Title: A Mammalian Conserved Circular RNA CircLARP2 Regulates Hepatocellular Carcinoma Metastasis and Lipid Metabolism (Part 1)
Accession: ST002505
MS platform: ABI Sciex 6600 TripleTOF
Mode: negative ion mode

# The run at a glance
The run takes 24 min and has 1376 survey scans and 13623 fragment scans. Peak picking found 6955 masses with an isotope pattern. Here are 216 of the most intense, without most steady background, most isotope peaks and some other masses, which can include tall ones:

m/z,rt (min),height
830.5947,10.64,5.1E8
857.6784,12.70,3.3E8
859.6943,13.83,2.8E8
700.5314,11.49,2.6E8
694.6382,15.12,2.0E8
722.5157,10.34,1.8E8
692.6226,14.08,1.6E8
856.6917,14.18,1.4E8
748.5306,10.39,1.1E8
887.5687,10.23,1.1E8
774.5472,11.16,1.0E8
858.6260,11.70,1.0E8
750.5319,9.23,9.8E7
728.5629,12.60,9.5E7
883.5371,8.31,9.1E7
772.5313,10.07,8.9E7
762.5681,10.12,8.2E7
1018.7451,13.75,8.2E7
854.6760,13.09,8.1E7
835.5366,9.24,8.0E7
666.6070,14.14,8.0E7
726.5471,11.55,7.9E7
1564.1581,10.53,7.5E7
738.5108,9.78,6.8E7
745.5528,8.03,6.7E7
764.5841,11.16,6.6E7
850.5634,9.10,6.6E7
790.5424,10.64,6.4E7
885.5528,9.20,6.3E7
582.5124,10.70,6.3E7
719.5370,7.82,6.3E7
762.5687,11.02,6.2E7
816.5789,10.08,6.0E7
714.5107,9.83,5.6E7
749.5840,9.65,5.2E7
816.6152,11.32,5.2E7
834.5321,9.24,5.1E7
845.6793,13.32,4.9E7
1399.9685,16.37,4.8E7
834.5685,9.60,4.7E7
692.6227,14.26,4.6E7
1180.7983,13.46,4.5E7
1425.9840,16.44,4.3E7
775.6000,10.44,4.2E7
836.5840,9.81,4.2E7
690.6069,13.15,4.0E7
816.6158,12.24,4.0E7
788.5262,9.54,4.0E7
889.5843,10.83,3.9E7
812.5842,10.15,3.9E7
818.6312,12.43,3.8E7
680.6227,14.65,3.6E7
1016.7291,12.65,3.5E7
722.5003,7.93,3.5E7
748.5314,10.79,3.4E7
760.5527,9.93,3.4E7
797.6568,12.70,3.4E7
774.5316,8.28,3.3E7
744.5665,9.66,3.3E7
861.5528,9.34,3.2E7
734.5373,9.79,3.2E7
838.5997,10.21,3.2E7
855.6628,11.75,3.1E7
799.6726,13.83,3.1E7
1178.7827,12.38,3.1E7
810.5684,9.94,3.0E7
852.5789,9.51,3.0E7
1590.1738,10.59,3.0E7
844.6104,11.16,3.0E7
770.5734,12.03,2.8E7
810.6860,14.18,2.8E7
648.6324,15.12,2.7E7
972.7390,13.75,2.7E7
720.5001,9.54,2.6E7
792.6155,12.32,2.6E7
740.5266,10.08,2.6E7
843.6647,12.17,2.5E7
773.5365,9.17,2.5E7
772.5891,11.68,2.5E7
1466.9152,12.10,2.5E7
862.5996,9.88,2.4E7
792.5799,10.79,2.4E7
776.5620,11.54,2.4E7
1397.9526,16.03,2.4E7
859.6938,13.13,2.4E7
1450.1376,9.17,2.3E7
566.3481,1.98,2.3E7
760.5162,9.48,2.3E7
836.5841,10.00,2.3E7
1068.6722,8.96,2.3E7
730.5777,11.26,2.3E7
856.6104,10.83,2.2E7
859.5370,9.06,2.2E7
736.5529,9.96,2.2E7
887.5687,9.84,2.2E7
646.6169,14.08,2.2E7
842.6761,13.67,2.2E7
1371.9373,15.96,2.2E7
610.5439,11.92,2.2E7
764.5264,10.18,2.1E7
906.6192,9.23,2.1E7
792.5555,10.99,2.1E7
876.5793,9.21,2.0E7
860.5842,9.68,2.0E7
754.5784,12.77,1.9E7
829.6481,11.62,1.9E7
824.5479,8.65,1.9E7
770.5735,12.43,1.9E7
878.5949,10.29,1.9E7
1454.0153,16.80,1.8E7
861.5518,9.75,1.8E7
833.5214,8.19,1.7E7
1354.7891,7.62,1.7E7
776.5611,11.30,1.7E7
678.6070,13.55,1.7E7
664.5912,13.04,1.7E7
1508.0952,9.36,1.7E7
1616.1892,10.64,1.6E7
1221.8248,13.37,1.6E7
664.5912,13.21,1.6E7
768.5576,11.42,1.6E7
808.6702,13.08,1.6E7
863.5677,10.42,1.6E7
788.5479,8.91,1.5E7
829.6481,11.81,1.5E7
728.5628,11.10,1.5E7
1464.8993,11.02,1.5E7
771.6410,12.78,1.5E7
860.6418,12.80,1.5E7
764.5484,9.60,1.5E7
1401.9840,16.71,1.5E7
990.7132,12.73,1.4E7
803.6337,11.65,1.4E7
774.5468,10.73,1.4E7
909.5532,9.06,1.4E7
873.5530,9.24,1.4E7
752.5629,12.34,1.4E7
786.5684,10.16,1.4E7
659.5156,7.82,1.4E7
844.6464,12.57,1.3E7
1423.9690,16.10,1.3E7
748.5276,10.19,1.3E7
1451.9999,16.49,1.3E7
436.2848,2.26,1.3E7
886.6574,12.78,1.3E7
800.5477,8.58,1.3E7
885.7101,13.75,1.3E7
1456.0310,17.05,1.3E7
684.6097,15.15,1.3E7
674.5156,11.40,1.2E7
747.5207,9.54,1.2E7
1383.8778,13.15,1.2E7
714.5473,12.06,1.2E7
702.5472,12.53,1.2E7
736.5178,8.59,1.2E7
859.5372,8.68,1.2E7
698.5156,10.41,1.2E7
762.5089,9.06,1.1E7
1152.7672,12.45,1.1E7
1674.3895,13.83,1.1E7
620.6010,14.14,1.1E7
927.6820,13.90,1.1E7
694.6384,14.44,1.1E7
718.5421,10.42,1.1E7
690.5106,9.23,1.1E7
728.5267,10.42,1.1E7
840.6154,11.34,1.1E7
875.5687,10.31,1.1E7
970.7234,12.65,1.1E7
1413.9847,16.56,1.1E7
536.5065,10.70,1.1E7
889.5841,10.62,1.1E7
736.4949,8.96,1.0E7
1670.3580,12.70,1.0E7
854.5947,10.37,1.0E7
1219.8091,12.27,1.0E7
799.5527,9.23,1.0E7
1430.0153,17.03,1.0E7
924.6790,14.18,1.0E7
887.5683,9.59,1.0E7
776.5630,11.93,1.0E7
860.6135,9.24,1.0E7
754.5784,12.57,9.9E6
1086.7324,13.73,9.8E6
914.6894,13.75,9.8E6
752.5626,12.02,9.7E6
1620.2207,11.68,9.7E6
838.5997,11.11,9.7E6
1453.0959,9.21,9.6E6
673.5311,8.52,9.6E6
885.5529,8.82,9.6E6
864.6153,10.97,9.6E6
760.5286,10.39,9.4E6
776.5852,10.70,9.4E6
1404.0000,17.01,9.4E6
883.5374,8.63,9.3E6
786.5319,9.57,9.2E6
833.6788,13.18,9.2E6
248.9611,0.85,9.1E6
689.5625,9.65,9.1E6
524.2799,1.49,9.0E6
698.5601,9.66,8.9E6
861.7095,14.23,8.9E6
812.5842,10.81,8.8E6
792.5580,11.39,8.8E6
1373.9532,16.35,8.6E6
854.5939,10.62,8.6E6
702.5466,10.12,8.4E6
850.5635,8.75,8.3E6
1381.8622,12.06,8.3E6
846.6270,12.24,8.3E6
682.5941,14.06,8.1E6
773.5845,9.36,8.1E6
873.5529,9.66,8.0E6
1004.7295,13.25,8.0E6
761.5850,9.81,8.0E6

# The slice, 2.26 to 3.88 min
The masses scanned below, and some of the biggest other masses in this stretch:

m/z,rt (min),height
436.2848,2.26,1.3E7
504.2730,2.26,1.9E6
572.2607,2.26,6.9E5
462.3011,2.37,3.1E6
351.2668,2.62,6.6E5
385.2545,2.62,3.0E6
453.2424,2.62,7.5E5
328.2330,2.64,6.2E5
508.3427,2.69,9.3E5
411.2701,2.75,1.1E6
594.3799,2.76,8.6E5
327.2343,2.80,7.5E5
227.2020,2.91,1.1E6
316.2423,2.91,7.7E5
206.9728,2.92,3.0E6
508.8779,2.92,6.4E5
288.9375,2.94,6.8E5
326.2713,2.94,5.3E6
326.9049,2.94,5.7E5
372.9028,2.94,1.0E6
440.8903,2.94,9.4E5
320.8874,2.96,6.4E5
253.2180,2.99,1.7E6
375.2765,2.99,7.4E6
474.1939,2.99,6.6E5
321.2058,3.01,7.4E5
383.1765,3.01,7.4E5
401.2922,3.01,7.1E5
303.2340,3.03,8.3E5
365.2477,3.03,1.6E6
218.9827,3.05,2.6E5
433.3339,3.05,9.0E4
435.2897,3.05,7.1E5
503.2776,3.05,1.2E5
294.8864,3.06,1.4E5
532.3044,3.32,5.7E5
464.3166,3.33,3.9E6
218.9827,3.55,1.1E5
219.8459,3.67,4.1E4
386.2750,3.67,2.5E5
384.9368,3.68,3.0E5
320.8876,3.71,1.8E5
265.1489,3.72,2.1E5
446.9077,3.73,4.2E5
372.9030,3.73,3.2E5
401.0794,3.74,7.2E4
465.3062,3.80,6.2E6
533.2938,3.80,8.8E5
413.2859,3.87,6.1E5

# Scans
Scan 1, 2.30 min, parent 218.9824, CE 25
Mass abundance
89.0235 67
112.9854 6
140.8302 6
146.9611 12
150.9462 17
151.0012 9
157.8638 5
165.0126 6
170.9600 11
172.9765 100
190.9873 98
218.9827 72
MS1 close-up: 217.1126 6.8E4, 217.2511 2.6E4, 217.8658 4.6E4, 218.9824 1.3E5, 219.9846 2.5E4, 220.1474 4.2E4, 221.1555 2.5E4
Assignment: Likely inorganic or metal-containing ion. (p = 0.80)

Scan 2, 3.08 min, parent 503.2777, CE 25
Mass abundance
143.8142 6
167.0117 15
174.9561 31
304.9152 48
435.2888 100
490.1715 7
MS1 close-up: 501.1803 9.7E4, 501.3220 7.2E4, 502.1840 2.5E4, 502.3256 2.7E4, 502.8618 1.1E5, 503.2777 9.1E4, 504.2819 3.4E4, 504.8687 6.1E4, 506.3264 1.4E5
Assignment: Best ion formula, uncertain: C23H45NaO8P-. Another ion of the same compound would help confirm this. (p = 0.64) The spectrum may be mixed.
Peak assignments: m/z 435.2888 C22H44O6P- (loss of CHNaO2)

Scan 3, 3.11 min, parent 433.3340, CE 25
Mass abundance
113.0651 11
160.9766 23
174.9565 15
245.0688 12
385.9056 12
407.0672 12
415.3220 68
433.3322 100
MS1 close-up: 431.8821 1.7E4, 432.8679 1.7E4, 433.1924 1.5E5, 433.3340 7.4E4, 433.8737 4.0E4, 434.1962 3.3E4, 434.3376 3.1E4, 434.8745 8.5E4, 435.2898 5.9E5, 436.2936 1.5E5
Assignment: Best ion formula, uncertain: C27H45O4-. The spectrum may be mixed.

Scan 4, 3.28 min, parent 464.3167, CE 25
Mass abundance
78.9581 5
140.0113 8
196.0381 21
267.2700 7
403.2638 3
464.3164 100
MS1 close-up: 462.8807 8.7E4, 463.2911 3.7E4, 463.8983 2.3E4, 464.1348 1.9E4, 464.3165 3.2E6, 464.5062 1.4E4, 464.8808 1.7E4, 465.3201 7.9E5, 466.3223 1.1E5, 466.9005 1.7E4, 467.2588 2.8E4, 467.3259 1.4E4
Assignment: Composition C23H47NO6P-; not identified further. (p = 1.00). Class: Glycerophospholipids.
Peak assignments: m/z 464.3164 precursor | m/z 403.2638 C21H40O5P- (loss of C2H7NO) | m/z 267.2700 C18H35O- (loss of C5H12NO5P) | m/z 196.0381 C5H11NO5P- | m/z 140.0113 C2H7NO4P-

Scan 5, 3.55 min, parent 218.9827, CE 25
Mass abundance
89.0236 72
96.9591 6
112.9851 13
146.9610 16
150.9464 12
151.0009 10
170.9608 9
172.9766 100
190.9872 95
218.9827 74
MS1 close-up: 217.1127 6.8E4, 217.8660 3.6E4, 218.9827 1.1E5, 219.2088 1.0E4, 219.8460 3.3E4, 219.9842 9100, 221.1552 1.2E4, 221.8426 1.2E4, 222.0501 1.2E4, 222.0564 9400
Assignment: Likely inorganic or metal-containing ion. (p = 0.80)

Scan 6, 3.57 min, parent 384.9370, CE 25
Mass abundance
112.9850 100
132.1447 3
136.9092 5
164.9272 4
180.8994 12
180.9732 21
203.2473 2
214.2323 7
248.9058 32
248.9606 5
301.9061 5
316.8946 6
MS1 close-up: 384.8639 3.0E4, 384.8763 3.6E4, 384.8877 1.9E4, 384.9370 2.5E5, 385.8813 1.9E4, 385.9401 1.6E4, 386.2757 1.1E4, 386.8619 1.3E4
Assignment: Likely inorganic or metal-containing ion. (p = 0.80)

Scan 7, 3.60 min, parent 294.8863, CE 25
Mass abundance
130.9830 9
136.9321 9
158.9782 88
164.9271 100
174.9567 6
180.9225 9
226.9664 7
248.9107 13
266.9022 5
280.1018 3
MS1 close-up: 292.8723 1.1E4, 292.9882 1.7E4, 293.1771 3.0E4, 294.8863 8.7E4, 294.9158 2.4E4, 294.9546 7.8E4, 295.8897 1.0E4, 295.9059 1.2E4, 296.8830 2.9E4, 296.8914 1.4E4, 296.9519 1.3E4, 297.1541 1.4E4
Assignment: Likely inorganic or metal-containing ion. (p = 0.80) The spectrum may be mixed.

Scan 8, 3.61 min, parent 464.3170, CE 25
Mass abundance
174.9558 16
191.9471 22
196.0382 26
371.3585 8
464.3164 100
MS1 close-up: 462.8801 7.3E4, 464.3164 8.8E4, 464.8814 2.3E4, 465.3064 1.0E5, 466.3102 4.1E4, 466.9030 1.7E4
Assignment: Composition C23H47NO6P-; not identified further. A better scan would help confirm this.

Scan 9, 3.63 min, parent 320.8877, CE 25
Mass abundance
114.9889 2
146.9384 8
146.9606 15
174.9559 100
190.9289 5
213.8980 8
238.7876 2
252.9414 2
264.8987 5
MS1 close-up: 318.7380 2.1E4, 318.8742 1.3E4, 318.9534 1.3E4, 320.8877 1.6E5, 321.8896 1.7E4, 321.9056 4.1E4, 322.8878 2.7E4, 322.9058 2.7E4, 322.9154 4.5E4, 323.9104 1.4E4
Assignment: Likely inorganic or metal-containing ion. (p = 0.80)

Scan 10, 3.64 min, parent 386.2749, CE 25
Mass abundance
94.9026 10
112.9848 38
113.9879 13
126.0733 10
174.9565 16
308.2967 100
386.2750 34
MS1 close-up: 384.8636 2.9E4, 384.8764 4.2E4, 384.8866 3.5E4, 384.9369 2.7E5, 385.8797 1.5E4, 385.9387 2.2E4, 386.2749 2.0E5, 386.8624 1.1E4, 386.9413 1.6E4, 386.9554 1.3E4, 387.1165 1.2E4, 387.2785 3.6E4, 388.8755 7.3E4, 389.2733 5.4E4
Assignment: Likely formula C21H41NO3S ([M-H]-, ion C21H40NO3S-). (p = 0.83). Class: Carboxylic acids and derivatives.
Chance of each structure for C21H41NO3S [M-H]-: 2-(octadecanoylamino)-3-sulfanylpropanoic acid, CCCCCCCCCCCCCCCCCC(=O)NC(CS)C(=O)O: 41% | 2-(3-sulfanylpropylcarbamoyl)heptadecanoic acid, CCCCCCCCCCCCCCCC(C(=O)O)C(=O)NCCCS: 3% | other: 56%
Peak assignments: m/z 386.2750 precursor | m/z 308.2967 C20H38NO- (loss of CH2O2S)

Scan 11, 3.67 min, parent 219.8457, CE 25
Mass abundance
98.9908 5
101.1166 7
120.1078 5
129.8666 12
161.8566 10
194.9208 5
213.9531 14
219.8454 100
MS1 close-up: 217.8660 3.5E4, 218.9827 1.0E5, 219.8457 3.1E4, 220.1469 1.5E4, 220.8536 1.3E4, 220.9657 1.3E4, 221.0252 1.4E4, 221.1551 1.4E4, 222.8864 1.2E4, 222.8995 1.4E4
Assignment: Likely inorganic or metal-containing ion. (p = 0.65)

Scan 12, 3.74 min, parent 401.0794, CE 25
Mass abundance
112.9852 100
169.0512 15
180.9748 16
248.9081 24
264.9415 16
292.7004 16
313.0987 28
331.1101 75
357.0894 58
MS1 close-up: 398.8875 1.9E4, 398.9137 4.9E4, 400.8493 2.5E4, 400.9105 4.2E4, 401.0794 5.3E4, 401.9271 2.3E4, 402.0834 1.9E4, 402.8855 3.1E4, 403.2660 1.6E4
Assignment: Precursor loses CO2 to 357.0894. The spectrum may be mixed.

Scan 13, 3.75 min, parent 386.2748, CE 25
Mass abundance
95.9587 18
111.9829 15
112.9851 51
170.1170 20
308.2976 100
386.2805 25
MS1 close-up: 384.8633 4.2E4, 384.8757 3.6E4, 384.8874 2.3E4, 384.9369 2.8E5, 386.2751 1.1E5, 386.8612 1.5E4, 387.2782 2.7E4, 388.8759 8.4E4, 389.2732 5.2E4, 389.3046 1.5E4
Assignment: [M-H]- of C21H41NO3S; a weak lead is 2-(octadecanoylamino)-3-sulfanylpropanoic acid, CCCCCCCCCCCCCCCCCC(=O)NC(CS)C(=O)O or something close to it.

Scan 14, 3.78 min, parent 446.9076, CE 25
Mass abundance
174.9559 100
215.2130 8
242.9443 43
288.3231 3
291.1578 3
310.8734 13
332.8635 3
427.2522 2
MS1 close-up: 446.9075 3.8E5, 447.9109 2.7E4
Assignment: Likely inorganic or metal-containing ion. (p = 0.80)

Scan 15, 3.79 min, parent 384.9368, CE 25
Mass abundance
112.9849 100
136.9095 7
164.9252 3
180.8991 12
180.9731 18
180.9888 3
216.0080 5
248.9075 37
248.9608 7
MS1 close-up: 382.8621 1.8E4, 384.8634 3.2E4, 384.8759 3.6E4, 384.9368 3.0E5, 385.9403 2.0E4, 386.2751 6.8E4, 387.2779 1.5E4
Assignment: Likely inorganic or metal-containing ion. (p = 0.80)

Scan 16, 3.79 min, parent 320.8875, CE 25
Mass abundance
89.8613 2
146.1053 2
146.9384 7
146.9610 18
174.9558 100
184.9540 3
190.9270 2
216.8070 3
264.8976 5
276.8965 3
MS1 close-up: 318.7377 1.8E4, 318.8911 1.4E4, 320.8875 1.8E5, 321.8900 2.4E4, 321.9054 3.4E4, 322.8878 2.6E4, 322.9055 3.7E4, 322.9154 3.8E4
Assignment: Likely inorganic or metal-containing ion. (p = 0.80)

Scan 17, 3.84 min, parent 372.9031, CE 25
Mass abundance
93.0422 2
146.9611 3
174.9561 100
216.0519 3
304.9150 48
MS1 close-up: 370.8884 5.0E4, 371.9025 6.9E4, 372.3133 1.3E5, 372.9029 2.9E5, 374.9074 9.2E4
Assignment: Likely inorganic or metal-containing ion. (p = 0.80)

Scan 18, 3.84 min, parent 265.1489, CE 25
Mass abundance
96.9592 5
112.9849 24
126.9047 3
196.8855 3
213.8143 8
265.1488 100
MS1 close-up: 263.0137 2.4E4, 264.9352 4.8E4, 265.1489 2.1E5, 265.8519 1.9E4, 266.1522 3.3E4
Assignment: Best ion formula, uncertain: C12H25O4S-. A better scan would help confirm this.

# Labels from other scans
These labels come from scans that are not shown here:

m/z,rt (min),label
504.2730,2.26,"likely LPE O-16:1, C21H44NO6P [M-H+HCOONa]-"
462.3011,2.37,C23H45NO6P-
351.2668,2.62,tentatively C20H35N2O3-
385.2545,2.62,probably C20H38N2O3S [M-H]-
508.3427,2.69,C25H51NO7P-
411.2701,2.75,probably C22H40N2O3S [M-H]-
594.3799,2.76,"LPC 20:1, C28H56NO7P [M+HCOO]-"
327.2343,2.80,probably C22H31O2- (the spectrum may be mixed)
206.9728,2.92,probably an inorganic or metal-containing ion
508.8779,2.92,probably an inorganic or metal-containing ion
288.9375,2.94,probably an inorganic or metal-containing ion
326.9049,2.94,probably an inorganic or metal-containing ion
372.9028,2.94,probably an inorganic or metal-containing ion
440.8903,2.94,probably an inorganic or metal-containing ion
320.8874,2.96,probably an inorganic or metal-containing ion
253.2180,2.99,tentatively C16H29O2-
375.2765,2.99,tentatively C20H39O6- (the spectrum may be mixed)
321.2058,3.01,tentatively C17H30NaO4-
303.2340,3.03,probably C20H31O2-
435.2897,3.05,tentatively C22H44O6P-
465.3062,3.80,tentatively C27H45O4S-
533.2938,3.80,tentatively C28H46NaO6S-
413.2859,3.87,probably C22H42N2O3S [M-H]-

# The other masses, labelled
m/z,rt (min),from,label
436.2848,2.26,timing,probably [M-H]- of the molecule that gives 504.2730 (likely LPE O-16:1)
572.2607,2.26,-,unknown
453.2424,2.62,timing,probably [M-H+HCOONa]- of the molecule that gives 385.2545 (C20H38N2O3S)
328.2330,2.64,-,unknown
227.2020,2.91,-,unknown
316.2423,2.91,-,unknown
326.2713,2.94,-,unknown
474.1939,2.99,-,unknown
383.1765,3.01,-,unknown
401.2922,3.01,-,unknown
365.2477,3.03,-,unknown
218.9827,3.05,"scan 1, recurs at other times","probably an inorganic or metal-containing ion (perhaps background, or a peak's tail)"
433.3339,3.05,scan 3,tentatively C27H45O4- (the spectrum may be mixed)
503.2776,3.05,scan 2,tentatively C23H45NaO8P- (the spectrum may be mixed)
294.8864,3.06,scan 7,probably an inorganic or metal-containing ion
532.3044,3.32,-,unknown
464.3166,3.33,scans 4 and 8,C23H47NO6P-
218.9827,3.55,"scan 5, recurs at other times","probably an inorganic or metal-containing ion (perhaps background, or a peak's tail)"
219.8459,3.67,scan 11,probably an inorganic or metal-containing ion
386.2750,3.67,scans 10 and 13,"tentatively 2-(octadecanoylamino)-3-sulfanylpropanoic acid or an isomer, C21H41NO3S [M-H]-"
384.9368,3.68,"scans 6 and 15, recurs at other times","probably an inorganic or metal-containing ion (perhaps background, or a peak's tail)"
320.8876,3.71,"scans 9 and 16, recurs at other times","probably an inorganic or metal-containing ion (perhaps background, or a peak's tail)"
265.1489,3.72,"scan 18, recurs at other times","tentatively C12H25O4S- (perhaps background, or a peak's tail)"
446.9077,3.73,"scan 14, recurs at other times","probably an inorganic or metal-containing ion (perhaps background, or a peak's tail)"
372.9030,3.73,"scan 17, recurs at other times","probably an inorganic or metal-containing ion (perhaps background, or a peak's tail)"
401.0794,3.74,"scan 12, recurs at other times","unknown (perhaps background, or a peak's tail)"

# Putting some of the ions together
- At 2.26 min, 2 masses probably come from one molecule, likely LPE O-16:1 (C21H44NO6P): 504.2730 [M-H+HCOONa]- and 436.2848 [M-H]-.
- At 2.62 min, 2 masses probably come from one molecule, C20H38N2O3S: 385.2545 [M-H]- and 453.2424 [M-H+HCOONa]-.